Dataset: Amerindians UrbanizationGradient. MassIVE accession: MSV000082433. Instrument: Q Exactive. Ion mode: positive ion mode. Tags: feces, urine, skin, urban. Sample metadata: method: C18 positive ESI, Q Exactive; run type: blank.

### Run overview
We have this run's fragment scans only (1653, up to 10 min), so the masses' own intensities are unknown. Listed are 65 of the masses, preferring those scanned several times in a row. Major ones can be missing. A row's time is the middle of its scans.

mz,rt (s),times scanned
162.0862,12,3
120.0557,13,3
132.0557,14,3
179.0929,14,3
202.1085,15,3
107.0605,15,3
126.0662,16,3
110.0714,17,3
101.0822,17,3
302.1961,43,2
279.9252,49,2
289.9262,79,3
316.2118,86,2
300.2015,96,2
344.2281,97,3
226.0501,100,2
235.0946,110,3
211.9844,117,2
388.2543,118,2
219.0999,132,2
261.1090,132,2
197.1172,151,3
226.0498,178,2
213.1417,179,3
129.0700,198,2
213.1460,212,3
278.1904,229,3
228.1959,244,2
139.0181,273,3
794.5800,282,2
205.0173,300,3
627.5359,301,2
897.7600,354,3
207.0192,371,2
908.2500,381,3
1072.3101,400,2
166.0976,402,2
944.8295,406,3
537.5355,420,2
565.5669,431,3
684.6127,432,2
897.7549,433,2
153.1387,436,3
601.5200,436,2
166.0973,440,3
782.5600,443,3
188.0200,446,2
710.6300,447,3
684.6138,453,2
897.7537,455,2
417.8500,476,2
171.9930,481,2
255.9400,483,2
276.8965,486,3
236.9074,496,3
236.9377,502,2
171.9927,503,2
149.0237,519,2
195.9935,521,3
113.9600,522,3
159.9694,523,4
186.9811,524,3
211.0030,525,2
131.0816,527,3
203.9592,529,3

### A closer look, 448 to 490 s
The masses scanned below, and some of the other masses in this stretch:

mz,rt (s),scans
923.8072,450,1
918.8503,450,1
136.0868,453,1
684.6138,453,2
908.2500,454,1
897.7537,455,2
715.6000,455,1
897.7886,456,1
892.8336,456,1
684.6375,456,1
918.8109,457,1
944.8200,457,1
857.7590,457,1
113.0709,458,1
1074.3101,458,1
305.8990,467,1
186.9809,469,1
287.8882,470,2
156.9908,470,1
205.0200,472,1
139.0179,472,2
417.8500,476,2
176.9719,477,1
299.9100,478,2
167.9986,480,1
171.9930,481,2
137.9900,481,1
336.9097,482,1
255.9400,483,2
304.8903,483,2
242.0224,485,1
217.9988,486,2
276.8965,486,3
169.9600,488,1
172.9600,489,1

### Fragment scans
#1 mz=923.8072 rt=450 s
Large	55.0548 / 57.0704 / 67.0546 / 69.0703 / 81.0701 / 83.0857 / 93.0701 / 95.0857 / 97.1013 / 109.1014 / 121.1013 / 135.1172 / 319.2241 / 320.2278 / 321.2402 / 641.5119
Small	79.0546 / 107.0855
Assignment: Tentative composition C60H107O6+.
Assigned peaks: 641.5119: C41H69O5+ | 135.1172: C10H15+ | 121.1013: C9H13+ | 109.1014: C8H13+ | 107.0855: C8H11+ | 97.1013: C7H13+ | 95.0857: C7H11+ | 93.0701: C7H9+ | 83.0857: C6H11+ | 81.0701: C6H9+ | 79.0546: C6H7+ | 69.0703: C5H9+ | 67.0546: C5H7+ | 57.0704: C4H9+ | 55.0548: C4H7+

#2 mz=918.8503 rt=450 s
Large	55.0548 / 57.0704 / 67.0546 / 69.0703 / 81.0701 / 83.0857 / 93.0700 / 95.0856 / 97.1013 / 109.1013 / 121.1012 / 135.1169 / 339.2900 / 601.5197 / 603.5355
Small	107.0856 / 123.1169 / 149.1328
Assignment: Small ions: 149.1328 C11H17+, 135.1169 C10H15+, 123.1169 C9H15+, 121.1012 C9H13+, 109.1013 C8H13+, 107.0856 C8H11+, 97.1013 C7H13+, 95.0856 C7H11+, 93.0700 C7H9+, 83.0857 C6H11+, 81.0701 C6H9+, 69.0703 C5H9+, 67.0546 C5H7+, 57.0704 C4H9+, 55.0548 C4H7+.

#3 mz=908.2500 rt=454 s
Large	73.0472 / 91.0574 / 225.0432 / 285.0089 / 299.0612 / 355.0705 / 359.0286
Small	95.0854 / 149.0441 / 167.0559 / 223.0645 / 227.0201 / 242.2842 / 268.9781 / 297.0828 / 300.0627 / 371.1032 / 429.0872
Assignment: Likely siloxane background ion.

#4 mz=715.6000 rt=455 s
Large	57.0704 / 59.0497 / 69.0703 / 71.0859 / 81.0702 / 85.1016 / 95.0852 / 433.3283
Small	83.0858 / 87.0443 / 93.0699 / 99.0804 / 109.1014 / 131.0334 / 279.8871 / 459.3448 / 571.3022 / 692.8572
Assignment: Small ions: 109.1014 C8H13+, 95.0852 C7H11+, 93.0699 C7H9+, 87.0443 C4H7O2+, 85.1016 C6H13+, 83.0858 C6H11+, 81.0702 C6H9+, 71.0859 C5H11+, 69.0703 C5H9+, 59.0497 C3H7O+, 57.0704 C4H9+. Tentative formulas, best first: C44H79N2O5+ 0.09.

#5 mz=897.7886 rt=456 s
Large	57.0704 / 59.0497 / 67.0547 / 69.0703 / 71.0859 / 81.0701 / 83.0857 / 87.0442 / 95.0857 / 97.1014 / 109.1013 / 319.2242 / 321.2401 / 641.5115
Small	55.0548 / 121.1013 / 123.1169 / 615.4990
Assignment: Small ions: 123.1169 C9H15+, 121.1013 C9H13+, 109.1013 C8H13+, 97.1014 C7H13+, 95.0857 C7H11+, 87.0442 C4H7O2+, 83.0857 C6H11+, 81.0701 C6H9+, 71.0859 C5H11+, 69.0703 C5H9+, 67.0547 C5H7+, 59.0497 C3H7O+, 57.0704 C4H9+, 55.0548 C4H7+.

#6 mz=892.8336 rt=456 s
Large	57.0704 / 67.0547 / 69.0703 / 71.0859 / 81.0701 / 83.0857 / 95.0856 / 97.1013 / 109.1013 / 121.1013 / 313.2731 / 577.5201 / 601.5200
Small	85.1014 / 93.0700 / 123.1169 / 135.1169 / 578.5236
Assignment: Small ions: 135.1169 C10H15+, 123.1169 C9H15+, 121.1013 C9H13+, 109.1013 C8H13+, 97.1013 C7H13+, 95.0856 C7H11+, 93.0700 C7H9+, 85.1014 C6H13+, 83.0857 C6H11+, 81.0701 C6H9+, 71.0859 C5H11+, 69.0703 C5H9+, 67.0547 C5H7+, 57.0704 C4H9+.

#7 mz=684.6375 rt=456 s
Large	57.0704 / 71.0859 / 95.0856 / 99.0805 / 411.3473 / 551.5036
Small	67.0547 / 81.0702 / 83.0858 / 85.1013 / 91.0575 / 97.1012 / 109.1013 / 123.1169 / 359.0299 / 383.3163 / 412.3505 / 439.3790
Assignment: Small ions: 123.1169 C9H15+, 109.1013 C8H13+, 97.1012 C7H13+, 95.0856 C7H11+, 85.1013 C6H13+, 83.0858 C6H11+, 81.0702 C6H9+, 71.0859 C5H11+, 67.0547 C5H7+, 57.0704 C4H9+.

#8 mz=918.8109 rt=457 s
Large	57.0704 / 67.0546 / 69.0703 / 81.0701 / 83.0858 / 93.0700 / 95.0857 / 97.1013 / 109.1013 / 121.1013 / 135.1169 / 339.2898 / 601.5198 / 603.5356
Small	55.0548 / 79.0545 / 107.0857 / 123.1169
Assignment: Tentative composition C57H108NO7+.
Assigned peaks: 603.5356: C39H71O4+ | 601.5198: C39H69O4+ | 339.2898: C21H39O3+ | 135.1169: C10H15+ | 123.1169: C9H15+ | 121.1013: C9H13+ | 109.1013: C8H13+ | 107.0857: C8H11+ | 97.1013: C7H13+ | 95.0857: C7H11+ | 93.0700: C7H9+ | 83.0858: C6H11+ | 81.0701: C6H9+ | 79.0545: C6H7+ | 69.0703: C5H9+ | 67.0546: C5H7+ | 57.0704: C4H9+ | 55.0548: C4H7+

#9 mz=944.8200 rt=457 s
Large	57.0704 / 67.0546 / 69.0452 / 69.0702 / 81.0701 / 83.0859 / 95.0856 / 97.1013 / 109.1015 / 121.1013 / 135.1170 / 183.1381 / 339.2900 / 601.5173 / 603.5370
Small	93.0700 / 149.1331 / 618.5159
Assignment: Small ions: 149.1331 C11H17+, 135.1170 C10H15+, 121.1013 C9H13+, 109.1015 C8H13+, 97.1013 C7H13+, 95.0856 C7H11+, 93.0700 C7H9+, 83.0859 C6H11+, 81.0701 C6H9+, 69.0702 C5H9+, 69.0452 C3H5N2+, 67.0546 C5H7+, 57.0704 C4H9+.

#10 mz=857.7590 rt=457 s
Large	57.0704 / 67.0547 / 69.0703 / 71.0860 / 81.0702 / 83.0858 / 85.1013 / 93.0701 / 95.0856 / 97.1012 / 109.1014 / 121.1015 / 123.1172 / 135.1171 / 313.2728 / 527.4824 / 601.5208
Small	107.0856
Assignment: C55H101O6+; most likely C55H100O6 as [M+H]+. No structure assigned.
Assigned peaks: 601.5208: C39H69O4+ | 527.4824: C36H63O2+ | 313.2728: C19H37O3+ | 135.1171: C10H15+ | 123.1172: C9H15+ | 121.1015: C9H13+ | 109.1014: C8H13+ | 107.0856: C8H11+ | 97.1012: C7H13+ | 95.0856: C7H11+ | 93.0701: C7H9+ | 85.1013: C6H13+ | 83.0858: C6H11+ | 81.0702: C6H9+ | 71.0860: C5H11+ | 69.0703: C5H9+ | 67.0547: C5H7+ | 57.0704: C4H9+

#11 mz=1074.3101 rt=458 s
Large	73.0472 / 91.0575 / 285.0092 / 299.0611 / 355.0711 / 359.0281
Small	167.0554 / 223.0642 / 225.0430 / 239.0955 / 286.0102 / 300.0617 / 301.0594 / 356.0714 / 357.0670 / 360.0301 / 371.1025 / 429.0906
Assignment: Likely siloxane background ion.

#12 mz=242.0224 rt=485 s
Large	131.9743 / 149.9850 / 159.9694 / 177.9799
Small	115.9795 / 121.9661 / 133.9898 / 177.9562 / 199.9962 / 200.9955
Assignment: Likely inorganic or metal-containing ion.

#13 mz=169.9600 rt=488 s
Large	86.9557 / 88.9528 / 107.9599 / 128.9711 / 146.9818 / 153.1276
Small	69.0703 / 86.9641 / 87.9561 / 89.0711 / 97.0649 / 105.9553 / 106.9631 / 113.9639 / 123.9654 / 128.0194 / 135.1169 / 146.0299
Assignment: Likely inorganic or metal-containing ion. This scan alone may not settle the call.

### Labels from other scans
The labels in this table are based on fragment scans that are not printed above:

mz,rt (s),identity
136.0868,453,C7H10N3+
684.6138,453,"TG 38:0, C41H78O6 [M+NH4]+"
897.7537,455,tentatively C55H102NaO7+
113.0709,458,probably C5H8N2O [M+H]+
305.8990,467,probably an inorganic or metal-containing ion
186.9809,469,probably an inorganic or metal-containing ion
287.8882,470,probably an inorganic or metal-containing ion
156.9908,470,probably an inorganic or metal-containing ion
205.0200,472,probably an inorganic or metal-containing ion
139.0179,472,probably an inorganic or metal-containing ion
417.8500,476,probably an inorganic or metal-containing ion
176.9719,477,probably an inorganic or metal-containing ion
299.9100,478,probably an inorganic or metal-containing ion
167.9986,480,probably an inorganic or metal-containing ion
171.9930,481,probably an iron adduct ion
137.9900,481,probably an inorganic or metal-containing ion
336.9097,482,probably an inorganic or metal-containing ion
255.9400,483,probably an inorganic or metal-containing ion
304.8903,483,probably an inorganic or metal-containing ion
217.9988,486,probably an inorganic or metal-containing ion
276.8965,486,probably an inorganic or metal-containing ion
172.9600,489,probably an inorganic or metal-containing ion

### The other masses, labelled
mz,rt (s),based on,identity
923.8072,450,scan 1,tentatively C60H107O6+
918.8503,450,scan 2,unassigned
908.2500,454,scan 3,probably a siloxane background ion
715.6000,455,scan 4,unassigned
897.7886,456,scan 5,unassigned
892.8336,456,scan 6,unassigned
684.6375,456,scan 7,unassigned
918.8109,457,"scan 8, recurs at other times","tentatively C57H108NO7+ (perhaps background, or a peak's tail)"
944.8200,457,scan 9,unassigned
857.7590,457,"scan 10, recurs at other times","probably C55H100O6 [M+H]+ (perhaps background, or a peak's tail)"
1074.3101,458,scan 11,probably a siloxane background ion
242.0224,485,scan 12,probably an inorganic or metal-containing ion
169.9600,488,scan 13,probably an inorganic or metal-containing ion